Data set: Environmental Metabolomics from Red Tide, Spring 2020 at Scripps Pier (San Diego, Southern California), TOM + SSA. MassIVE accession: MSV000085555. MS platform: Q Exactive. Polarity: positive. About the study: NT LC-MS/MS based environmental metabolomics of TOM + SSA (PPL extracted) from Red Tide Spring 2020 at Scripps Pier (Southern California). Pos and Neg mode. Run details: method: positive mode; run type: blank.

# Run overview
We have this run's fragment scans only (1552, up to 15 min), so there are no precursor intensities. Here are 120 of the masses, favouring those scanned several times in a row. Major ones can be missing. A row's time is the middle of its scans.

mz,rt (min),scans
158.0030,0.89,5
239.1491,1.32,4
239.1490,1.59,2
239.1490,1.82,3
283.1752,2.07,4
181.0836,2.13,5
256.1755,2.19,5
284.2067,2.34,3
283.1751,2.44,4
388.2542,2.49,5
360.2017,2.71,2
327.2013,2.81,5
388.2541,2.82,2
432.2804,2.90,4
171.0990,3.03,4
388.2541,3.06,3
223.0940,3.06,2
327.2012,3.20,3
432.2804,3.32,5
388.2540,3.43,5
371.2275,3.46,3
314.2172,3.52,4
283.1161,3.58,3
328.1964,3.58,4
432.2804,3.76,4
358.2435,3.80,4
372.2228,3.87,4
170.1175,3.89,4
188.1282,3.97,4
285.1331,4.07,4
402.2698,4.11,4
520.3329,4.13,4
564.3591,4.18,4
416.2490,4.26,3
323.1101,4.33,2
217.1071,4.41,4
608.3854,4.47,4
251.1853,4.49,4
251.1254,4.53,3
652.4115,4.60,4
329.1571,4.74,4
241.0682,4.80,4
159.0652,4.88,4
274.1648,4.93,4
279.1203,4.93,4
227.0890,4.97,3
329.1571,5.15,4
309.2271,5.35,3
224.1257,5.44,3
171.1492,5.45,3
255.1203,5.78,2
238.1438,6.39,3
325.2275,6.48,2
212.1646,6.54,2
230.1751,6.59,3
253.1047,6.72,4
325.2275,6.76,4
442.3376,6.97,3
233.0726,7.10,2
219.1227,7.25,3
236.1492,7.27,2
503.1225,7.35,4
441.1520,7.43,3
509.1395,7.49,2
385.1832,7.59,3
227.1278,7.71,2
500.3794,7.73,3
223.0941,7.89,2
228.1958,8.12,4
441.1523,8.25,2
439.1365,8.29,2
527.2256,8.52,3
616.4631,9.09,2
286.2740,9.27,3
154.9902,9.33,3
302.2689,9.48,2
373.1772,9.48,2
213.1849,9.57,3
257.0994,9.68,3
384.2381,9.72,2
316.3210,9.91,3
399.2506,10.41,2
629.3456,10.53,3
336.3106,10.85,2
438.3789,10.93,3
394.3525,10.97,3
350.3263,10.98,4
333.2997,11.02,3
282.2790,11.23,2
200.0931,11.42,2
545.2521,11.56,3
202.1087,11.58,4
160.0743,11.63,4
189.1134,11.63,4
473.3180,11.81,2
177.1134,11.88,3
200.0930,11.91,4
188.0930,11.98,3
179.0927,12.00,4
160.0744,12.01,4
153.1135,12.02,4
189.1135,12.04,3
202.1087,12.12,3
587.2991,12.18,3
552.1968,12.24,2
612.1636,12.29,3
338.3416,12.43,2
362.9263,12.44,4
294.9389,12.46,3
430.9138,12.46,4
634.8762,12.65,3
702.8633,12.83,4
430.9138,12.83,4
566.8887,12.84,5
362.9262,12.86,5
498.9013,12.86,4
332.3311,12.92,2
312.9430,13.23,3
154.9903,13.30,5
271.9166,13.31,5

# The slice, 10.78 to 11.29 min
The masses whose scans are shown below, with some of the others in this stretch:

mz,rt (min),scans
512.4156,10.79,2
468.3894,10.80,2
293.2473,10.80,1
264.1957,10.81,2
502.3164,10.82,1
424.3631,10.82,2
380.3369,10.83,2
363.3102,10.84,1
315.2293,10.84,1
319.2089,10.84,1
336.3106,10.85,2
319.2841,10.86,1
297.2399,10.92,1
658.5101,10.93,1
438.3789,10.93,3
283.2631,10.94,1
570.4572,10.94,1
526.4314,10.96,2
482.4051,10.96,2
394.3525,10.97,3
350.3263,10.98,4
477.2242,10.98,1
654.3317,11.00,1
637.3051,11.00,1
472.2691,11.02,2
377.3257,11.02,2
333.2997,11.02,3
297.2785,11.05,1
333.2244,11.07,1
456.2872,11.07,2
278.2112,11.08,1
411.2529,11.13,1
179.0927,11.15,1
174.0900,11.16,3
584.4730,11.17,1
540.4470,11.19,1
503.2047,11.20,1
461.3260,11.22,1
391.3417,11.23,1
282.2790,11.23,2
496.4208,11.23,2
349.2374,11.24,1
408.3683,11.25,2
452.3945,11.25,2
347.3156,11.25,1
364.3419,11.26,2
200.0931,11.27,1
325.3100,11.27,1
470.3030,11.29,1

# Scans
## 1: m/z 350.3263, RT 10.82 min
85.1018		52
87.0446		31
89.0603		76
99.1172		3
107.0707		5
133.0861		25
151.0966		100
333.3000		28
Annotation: Likely formula C19H40O4 ([M+NH4]+, ion C19H44NO4+). (p = 0.93).
Peak formulas, by exact mass:
- m/z 333.3000 C19H41O4+ (NH3 lost)
- m/z 151.0966 C6H15O4+ (C13H29N lost)
- m/z 107.0707 C4H11O3+
- m/z 87.0446 C4H7O2+
- m/z 85.1018 C6H13+
Structure candidates for C19H40O4 [M+NH4]+, most likely first:
- 2-[2-(2-tridecoxyethoxy)ethoxy]ethanol, CCCCCCCCCCCCCOCCOCCOCCO: 0.46
- 2-[2-[2-(11-methyldodecoxy)ethoxy]ethoxy]ethanol, CC(C)CCCCCCCCCCOCCOCCOCCO: 0.05
- CCCCCCCCCCCCOCCCOCCOCCO (in silico): 0.03
- not listed: 0.46

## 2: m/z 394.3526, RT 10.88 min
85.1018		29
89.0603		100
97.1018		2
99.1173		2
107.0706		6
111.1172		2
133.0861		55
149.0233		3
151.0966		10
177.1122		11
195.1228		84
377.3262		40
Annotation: Likely formula C21H44O5 ([M+NH4]+, ion C21H48NO5+). (p = 0.95). Class: Organooxygen compounds.
Peak formulas, by exact mass:
- m/z 377.3262 C21H45O5+ (NH3 lost)
- m/z 195.1228 C8H19O5+ (C13H29N lost)
- m/z 151.0966 C6H15O4+
- m/z 107.0706 C4H11O3+
- m/z 85.1018 C6H13+
Structure candidates for C21H44O5 [M+NH4]+, most likely first:
- 2-[2-[2-(2-tridecoxyethoxy)ethoxy]ethoxy]ethanol, CCCCCCCCCCCCCOCCOCCOCCOCCO: 0.13
- 2-[2-[2-(2-tridecan-7-yloxyethoxy)ethoxy]ethoxy]ethanol, CCCCCCC(CCCCCC)OCCOCCOCCOCCO: 0.06
- CCCCCCCCCCCC(C)OCCOCCOCCOCCO (in silico): 0.04
- not listed: 0.77

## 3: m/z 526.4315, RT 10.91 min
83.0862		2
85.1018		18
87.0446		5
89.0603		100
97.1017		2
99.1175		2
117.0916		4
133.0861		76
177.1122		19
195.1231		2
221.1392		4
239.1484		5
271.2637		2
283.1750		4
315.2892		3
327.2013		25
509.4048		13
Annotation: Likely formula C27H56O8 ([M+NH4]+, ion C27H60NO8+). (p = 0.98). Class: Organooxygen compounds.
Peak formulas, by exact mass:
- m/z 87.0446 C4H7O2+
- m/z 85.1018 C6H13+
Structure candidates for C27H56O8 [M+NH4]+, most likely first:
- CCCCCCCCCCCCCOCCOCCOCCOCCOCCOCCOCCO: 0.19
- CCCCCCCCCCCC(C)OCCOCCOCCOCCOCCOCCOCCO (in silico): 0.10
- not listed: 0.71

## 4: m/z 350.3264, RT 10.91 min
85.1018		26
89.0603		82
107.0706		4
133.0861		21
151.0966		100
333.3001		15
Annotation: Tentatively 2-[2-(2-tridecoxyethoxy)ethoxy]ethanol, CCCCCCCCCCCCCOCCOCCOCCO or a related isomer (C19H40O4, [M+NH4]+). (p = 0.57). Class: Organooxygen compounds.
Peak formulas, by exact mass:
- m/z 333.3001 C19H41O4+ (NH3 lost)
- m/z 151.0966 C6H15O4+ (C13H29N lost)
- m/z 107.0706 C4H11O3+
- m/z 85.1018 C6H13+

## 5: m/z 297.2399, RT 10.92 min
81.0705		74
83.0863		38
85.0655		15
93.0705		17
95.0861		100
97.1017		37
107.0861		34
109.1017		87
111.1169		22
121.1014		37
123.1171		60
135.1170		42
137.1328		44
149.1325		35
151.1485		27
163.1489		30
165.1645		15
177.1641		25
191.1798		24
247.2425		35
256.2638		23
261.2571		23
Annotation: Small ions: 97.1017 C7H13+, 95.0861 C7H11+, 93.0705 C7H9+, 85.0655 C5H9O+, 81.0705 C6H9+. Ranked ion formulas (unconfirmed): C16H34NaO3+ 0.09.

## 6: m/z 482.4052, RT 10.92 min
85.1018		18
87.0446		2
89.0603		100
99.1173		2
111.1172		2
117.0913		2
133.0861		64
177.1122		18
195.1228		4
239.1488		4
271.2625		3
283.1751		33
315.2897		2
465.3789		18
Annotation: Likely formula C25H52O7 ([M+NH4]+, ion C25H56NO7+). (p = 0.99). Class: Organooxygen compounds.
Peak formulas, by exact mass:
- m/z 465.3789 C25H53O7+ (NH3 lost)
- m/z 283.1751 C12H27O7+ (C13H29N lost)
- m/z 239.1488 C10H23O6+
- m/z 195.1228 C8H19O5+
- m/z 85.1018 C6H13+

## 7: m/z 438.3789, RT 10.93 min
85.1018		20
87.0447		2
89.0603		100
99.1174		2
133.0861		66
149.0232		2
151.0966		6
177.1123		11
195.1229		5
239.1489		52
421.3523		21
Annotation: Likely formula C23H48O6 ([M+NH4]+, ion C23H52NO6+). (p = 0.99). Class: Organooxygen compounds.
Peak formulas, by exact mass:
- m/z 239.1489 C10H23O6+ (C13H29N lost)
- m/z 195.1229 C8H19O5+
- m/z 151.0966 C6H15O4+
- m/z 85.1018 C6H13+

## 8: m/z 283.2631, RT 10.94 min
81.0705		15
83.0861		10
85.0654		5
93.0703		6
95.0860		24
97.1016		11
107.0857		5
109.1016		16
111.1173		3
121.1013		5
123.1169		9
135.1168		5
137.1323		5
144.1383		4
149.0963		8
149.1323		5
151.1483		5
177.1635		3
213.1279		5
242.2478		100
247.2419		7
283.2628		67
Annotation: The ion is C18H35O2+. A better scan would help confirm this.

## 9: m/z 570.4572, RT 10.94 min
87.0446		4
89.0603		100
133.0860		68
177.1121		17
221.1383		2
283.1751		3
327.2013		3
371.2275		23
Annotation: Likely formula C29H60O9 ([M+NH4]+, ion C29H64NO9+). (p = 0.96). Class: Organooxygen compounds.
Peak formulas, by exact mass:
- m/z 177.1121 C8H17O4+
- m/z 133.0860 C6H13O3+
- m/z 89.0603 C4H9O2+
- m/z 87.0446 C4H7O2+
Structure candidates for C29H60O9 [M+NH4]+, most likely first:
- CCCCCCCCCCCC(C)OCCOCCOCCOCCOCCOCCOCCOCCO: 0.26
- CCCCCCCCCCCCCOCCOCCOCCOCCOCCOCCOCCOCCO: 0.14
- CCCCCCCCCCC(CC)OCCOCCOCCOCCOCCOCCOCCOCCO (in silico): 0.04
- CCCCCCC(CCCCCC)OCCOCCOCCOCCOCCOCCOCCOCCO (in silico): 0.03
- not listed: 0.53

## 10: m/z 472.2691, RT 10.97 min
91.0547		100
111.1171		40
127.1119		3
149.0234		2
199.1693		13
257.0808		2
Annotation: The ion is C27H38NO6+. (p = 1.00).
Peak formulas, by exact mass:
- m/z 199.1693 C12H23O2+
- m/z 111.1171 C8H15+
- m/z 91.0547 C7H7+

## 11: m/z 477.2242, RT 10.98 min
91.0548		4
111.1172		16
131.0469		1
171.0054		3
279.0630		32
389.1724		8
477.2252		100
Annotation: Tentatively CC(C)C(=O)OCC(C)(C)C(OC(=O)c1ccccc1C(=O)OCc1ccccc1)C(C)C or a related isomer (C27H34O6, [M+Na]+). (p = 0.55). Class: Benzene and substituted derivatives.
Peak formulas, by exact mass:
- m/z 477.2252 precursor
- m/z 389.1724 C23H26NaO4+ (C4H8O2 lost)
- m/z 279.0630 C15H12NaO4+ (C12H22O2 lost)
- m/z 111.1172 C8H15+
- m/z 91.0548 C7H7+

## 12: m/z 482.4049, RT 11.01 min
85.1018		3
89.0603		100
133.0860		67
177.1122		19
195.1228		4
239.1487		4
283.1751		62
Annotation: Likely formula C25H52O7 ([M+NH4]+, ion C25H56NO7+). (p = 0.89). Class: Organooxygen compounds.
Peak formulas, by exact mass:
- m/z 283.1751 C12H27O7+ (C13H29N lost)
- m/z 239.1487 C10H23O6+
- m/z 195.1228 C8H19O5+
Structure candidates for C25H52O7 [M+NH4]+, most likely first:
- CCCCCCCCCCCCCOCCOCCOCCOCCOCCOCCO: 0.27
- CCCCCCCCCCCC(C)OCCOCCOCCOCCOCCOCCO (in silico): 0.08
- not listed: 0.65

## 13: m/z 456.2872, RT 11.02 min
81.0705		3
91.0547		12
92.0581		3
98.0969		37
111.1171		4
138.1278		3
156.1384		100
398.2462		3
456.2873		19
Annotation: Small ions: 156.1384 C9H18NO+, 98.0969 C6H12N+, 91.0547 C7H7+. Ranked ion formulas (unconfirmed): C24H43NO5P+ 0.42.

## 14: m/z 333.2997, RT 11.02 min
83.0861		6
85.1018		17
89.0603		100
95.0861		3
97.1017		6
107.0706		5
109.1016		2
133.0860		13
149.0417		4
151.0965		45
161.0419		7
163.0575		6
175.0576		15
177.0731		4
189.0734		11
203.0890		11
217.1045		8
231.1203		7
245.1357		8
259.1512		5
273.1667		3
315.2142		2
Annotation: Comes out with scan 4, and together they fit one molecule, C19H40O4, as [M+NH4]+ there and [M+H]+ here. Tentatively 2-[2-(2-tridecoxyethoxy)ethoxy]ethanol, CCCCCCCCCCCCCOCCOCCOCCO or a related isomer (C19H40O4, [M+H]+). (p = 0.50). Class: Organooxygen compounds.
Peak formulas, by exact mass:
- m/z 151.0965 C6H15O4+ (C13H26 lost)
- m/z 107.0706 C4H11O3+
- m/z 97.1017 C7H13+
- m/z 85.1018 C6H13+
- m/z 83.0861 C6H11+
Structure candidates for C19H40O4 [M+H]+, most likely first:
- 2-[2-(2-tridecoxyethoxy)ethoxy]ethanol, CCCCCCCCCCCCCOCCOCCOCCO: 0.17
- not listed: 0.83

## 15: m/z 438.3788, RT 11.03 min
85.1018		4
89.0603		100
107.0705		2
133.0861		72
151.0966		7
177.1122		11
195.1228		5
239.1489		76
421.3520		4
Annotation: Likely formula C23H48O6 ([M+NH4]+, ion C23H52NO6+). (p = 0.89). Class: Organooxygen compounds.
Peak formulas, by exact mass:
- m/z 239.1489 C10H23O6+ (C13H29N lost)
- m/z 195.1228 C8H19O5+
- m/z 151.0966 C6H15O4+
- m/z 85.1018 C6H13+
Structure candidates for C23H48O6 [M+NH4]+, most likely first:
- 2-[2-[2-[2-(2-tridecoxyethoxy)ethoxy]ethoxy]ethoxy]ethanol, CCCCCCCCCCCCCOCCOCCOCCOCCOCCO: 0.20
- CCCCCCCCCCCC(C)OCCOCCOCCOCCOCCO (in silico): 0.11
- not listed: 0.69

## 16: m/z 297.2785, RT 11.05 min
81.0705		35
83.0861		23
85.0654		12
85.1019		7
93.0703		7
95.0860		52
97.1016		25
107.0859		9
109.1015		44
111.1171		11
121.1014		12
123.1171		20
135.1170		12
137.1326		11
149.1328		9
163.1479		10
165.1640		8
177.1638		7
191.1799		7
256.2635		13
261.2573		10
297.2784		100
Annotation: Likely formula C19H36O2 ([M+H]+, ion C19H37O2+). (p = 0.80).
Peak formulas, by exact mass:
- m/z 297.2784 precursor
- m/z 165.1640 C12H21+ (C7H16O2 lost)
- m/z 163.1479 C12H19+
- m/z 149.1328 C11H17+
- m/z 137.1326 C10H17+ (C9H20O2 lost)
- m/z 135.1170 C10H15+
- m/z 123.1171 C9H15+ (C10H22O2 lost)
- m/z 121.1014 C9H13+
- m/z 111.1171 C8H15+ (C11H22O2 lost)
- m/z 109.1015 C8H13+ (C11H24O2 lost)
- m/z 107.0859 C8H11+
- m/z 97.1016 C7H13+
- m/z 95.0860 C7H11+
- m/z 93.0703 C7H9+
- m/z 85.1019 C6H13+
- m/z 85.0654 C5H9O+
- m/z 83.0861 C6H11+
- m/z 81.0705 C6H9+

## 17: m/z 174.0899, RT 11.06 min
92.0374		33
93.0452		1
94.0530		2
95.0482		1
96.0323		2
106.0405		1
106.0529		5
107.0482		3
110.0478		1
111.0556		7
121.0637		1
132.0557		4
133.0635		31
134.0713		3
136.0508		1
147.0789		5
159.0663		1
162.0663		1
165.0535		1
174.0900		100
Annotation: Neutral losses: HCN to 147.0789. Small ions: 134.0713 C7H8N3+, 132.0557 C7H6N3+.

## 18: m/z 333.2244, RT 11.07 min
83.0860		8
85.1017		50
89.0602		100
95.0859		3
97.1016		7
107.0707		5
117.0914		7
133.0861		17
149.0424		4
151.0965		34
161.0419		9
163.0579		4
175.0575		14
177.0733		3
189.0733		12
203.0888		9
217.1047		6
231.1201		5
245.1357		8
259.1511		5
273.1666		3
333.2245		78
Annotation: Small ions: 133.0861 C6H13O3+, 117.0914 C6H13O2+, 97.1016 C7H13+, 89.0602 C4H9O2+, 85.1017 C6H13+, 83.0860 C6H11+.

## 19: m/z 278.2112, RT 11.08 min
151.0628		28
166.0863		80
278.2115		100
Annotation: [M+H]+, C17H27NO2, CCCCC(CC)COC(=O)c1ccc(N(C)C)cc1, 2-Ethylhexyl 4-(dimethylamino)benzoate [level 2] The isomer Terbucarb (CNC(=O)Oc1c(C(C)(C)C)cc(C)cc1C(C)(C)C) fits about as well.
Peak formulas, by exact mass:
- m/z 278.2115 precursor
- m/z 166.0863 C9H12NO2+ (C8H16 lost)
- m/z 151.0628 C8H9NO2+•

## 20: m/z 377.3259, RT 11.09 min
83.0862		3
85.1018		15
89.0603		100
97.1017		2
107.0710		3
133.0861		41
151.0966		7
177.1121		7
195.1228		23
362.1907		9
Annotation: This mass peaks at the same time as that of scan 2, and together they fit one molecule, C21H44O5, as [M+NH4]+ there and [M+H]+ here. So this ion is probably C21H45O5+.
Peak formulas, by exact mass:
- m/z 195.1228 C8H19O5+ (C13H26 lost)
- m/z 151.0966 C6H15O4+
- m/z 85.1018 C6H13+

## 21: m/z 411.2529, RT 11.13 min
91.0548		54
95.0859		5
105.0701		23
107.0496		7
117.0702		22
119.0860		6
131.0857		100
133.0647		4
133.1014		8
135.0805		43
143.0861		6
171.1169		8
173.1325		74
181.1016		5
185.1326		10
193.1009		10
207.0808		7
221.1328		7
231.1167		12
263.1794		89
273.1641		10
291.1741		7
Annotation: Likely formula C26H34O4 ([M+H]+, ion C26H35O4+). (p = 0.99).
Peak formulas, by exact mass:
- m/z 263.1794 C20H23+ (C6H12O4 lost)
- m/z 221.1328 C17H17+ (C9H18O4 lost)
- m/z 207.0808 C15H11O+
- m/z 193.1009 C15H13+
- m/z 185.1326 C14H17+
- m/z 181.1016 C14H13+
- m/z 173.1325 C13H17+
- m/z 171.1169 C13H15+
- m/z 143.0861 C11H11+
- m/z 135.0805 C9H11O+
- m/z 133.1014 C10H13+
- m/z 133.0647 C9H9O+
- m/z 131.0857 C10H11+
- m/z 119.0860 C9H11+
- m/z 117.0702 C9H9+
- m/z 107.0496 C7H7O+
- m/z 105.0701 C8H9+
- m/z 95.0859 C7H11+
- m/z 91.0548 C7H7+

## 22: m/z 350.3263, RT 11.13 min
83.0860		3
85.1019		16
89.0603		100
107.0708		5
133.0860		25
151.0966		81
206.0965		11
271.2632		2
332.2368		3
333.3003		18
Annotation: Tentatively 2-[2-(2-tridecoxyethoxy)ethoxy]ethanol, CCCCCCCCCCCCCOCCOCCOCCO or a related isomer (C19H40O4, [M+NH4]+). (p = 0.56). Class: Organooxygen compounds.
Peak formulas, by exact mass:
- m/z 333.3003 C19H41O4+ (NH3 lost)
- m/z 151.0966 C6H15O4+ (C13H29N lost)
- m/z 107.0708 C4H11O3+
- m/z 85.1019 C6H13+

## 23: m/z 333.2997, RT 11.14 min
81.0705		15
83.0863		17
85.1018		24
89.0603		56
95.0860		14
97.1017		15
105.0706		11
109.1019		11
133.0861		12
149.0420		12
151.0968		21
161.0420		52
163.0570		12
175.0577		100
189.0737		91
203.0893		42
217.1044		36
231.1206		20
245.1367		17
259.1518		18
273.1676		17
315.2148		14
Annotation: This mass peaks at the same time as that of scan 4, and the two masses fit one molecule, C19H40O4, as [M+NH4]+ there and [M+H]+ here. That would make the ion C19H41O4+.

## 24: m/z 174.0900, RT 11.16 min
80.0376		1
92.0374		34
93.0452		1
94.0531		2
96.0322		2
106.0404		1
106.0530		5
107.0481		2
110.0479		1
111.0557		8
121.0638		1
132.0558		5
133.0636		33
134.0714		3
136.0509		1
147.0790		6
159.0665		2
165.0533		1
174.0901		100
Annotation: Neutral losses: HCN to 147.0790. Small ions: 134.0714 C7H8N3+, 132.0558 C7H6N3+.

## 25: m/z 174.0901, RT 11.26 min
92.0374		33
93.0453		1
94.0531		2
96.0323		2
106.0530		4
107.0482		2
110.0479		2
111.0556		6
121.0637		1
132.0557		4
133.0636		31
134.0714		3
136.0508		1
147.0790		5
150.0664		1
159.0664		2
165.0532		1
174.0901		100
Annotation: Neutral losses: HCN to 147.0790. Small ions: 134.0714 C7H8N3+, 132.0557 C7H6N3+.

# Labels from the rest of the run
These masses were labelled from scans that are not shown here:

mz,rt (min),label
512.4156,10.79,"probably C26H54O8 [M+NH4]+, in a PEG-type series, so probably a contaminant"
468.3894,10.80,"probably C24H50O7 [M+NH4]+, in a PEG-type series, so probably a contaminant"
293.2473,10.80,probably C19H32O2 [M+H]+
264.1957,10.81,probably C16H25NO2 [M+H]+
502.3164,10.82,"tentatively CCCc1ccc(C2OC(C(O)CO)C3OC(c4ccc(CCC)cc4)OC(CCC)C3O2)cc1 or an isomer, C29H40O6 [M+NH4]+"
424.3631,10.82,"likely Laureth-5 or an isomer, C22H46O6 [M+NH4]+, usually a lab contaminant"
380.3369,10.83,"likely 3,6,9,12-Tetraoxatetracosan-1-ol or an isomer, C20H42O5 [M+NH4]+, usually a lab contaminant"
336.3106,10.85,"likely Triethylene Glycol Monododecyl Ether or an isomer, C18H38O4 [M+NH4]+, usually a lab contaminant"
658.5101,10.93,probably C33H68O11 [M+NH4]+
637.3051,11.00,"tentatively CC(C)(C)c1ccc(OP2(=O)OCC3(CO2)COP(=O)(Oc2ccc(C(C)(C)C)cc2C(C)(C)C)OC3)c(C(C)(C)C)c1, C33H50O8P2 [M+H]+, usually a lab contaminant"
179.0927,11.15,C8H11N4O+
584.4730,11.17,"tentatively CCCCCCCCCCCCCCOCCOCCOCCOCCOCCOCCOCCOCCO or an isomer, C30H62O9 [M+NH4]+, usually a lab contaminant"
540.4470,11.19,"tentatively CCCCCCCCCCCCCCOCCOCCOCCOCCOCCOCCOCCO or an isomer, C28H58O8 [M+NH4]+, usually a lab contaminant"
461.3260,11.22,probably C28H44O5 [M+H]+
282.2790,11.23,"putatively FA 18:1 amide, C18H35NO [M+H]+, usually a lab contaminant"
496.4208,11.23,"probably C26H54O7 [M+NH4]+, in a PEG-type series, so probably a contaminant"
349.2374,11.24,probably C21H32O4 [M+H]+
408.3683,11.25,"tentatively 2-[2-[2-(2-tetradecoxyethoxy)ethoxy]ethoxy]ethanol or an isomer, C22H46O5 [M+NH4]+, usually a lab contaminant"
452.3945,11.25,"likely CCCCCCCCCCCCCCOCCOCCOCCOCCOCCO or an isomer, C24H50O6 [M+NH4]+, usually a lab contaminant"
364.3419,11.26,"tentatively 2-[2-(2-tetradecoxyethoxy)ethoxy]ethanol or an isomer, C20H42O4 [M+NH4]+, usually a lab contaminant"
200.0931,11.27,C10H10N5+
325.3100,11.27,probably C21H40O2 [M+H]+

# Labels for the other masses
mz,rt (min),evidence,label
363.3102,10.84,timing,"probably [M+H]+ of the molecule that gives 380.3369 (likely 3,6,9,12-Tetraoxatetracosan-1-ol or an isomer), usually a lab contaminant"
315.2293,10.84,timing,probably [M+Na]+ of the molecule that gives 293.2473 (C19H32O2)
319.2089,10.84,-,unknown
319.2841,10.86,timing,"probably [M+H]+ of the molecule that gives 336.3106 (likely Triethylene Glycol Monododecyl Ether or an isomer), usually a lab contaminant"
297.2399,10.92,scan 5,unknown
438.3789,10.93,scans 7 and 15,"probably C23H48O6 [M+NH4]+, in a PEG-type series, so probably a contaminant"
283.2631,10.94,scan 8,probably C18H35O2+
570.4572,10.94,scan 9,"probably C29H60O9 [M+NH4]+, in a PEG-type series, so probably a contaminant"
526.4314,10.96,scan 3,"probably C27H56O8 [M+NH4]+, in a PEG-type series, so probably a contaminant"
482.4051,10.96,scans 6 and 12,"probably C25H52O7 [M+NH4]+, in a PEG-type series, so probably a contaminant"
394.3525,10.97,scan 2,"probably C21H44O5 [M+NH4]+, in a PEG-type series, so probably a contaminant"
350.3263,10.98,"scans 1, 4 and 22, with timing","probably [M+NH4]+ of the molecule that gives 333.2997 (tentatively 2-[2-(2-tridecoxyethoxy)ethoxy]ethanol or an isomer), usually a lab contaminant"
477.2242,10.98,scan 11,"tentatively CC(C)C(=O)OCC(C)(C)C(OC(=O)c1ccccc1C(=O)OCc1ccccc1)C(C)C or an isomer, C27H34O6 [M+Na]+, usually a lab contaminant"
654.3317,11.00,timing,"probably [M+NH4]+ of the molecule that gives 637.3051 (C33H50O8P2), usually a lab contaminant"
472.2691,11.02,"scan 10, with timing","probably [M+NH4]+ of the molecule that gives 477.2242 (C27H34O6), usually a lab contaminant"
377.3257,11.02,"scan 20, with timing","probably [M+H]+ of the molecule that gives 394.3525 (C21H44O5), in a PEG-type series, so probably a contaminant"
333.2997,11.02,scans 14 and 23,"tentatively 2-[2-(2-tridecoxyethoxy)ethoxy]ethanol or an isomer, C19H40O4 [M+H]+, usually a lab contaminant"
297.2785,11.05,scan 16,probably C19H36O2 [M+H]+
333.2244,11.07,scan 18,unknown
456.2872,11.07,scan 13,unknown
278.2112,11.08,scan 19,"putatively 2-Ethylhexyl 4-(dimethylamino)benzoate or an isomer, C17H27NO2 [M+H]+"
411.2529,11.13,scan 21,probably C26H34O4 [M+H]+
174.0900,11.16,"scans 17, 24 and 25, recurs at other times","unknown (perhaps background, or a peak's tail)"
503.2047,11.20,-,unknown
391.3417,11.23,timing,"probably [M+H]+ of the molecule that gives 408.3683 (C22H46O5), usually a lab contaminant"
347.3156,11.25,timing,"probably [M+H]+ of the molecule that gives 364.3419 (tentatively 2-[2-(2-tetradecoxyethoxy)ethoxy]ethanol or an isomer), usually a lab contaminant"
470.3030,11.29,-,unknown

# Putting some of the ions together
- At 10.80 min, 2 masses probably come from one molecule, C19H32O2: 293.2473 [M+H]+ and 315.2293 [M+Na]+.
- At 10.83 min, 2 masses probably come from one molecule, likely 3,6,9,12-Tetraoxatetracosan-1-ol or an isomer (C20H42O5), usually a lab contaminant: 380.3369 [M+NH4]+ and 363.3102 [M+H]+.
- At 10.85 min, 2 masses probably come from one molecule, likely Triethylene Glycol Monododecyl Ether or an isomer (C18H38O4), usually a lab contaminant: 336.3106 [M+NH4]+ and 319.2841 [M+H]+.
- At 10.97 min, 2 masses probably come from one molecule, C21H44O5, in a PEG-type series, so probably a contaminant: 394.3525 [M+NH4]+ and 377.3257 [M+H]+.
- At 10.98 min, 2 masses probably come from one molecule, tentatively CC(C)C(=O)OCC(C)(C)C(OC(=O)c1ccccc1C(=O)OCc1ccccc1)C(C)C or an isomer (C27H34O6), usually a lab contaminant: 477.2242 [M+Na]+ and 472.2691 [M+NH4]+.
- At 11.00 min, 2 masses probably come from one molecule, tentatively CC(C)(C)c1ccc(OP2(=O)OCC3(CO2)COP(=O)(Oc2ccc(C(C)(C)C)cc2C(C)(C)C)OC3)c(C(C)(C)C)c1 (C33H50O8P2), usually a lab contaminant: 637.3051 [M+H]+ and 654.3317 [M+NH4]+.
- At 11.02 min, 2 masses probably come from one molecule, tentatively 2-[2-(2-tridecoxyethoxy)ethoxy]ethanol or an isomer (C19H40O4), usually a lab contaminant: 333.2997 [M+H]+ and 350.3263 [M+NH4]+.
- At 11.25 min, 2 masses probably come from one molecule, tentatively 2-[2-[2-(2-tetradecoxyethoxy)ethoxy]ethoxy]ethanol or an isomer (C22H46O5), usually a lab contaminant: 408.3683 [M+NH4]+ and 391.3417 [M+H]+.
- At 11.26 min, 2 masses probably come from one molecule, tentatively 2-[2-(2-tetradecoxyethoxy)ethoxy]ethanol or an isomer (C20H42O4), usually a lab contaminant: 364.3419 [M+NH4]+ and 347.3156 [M+H]+.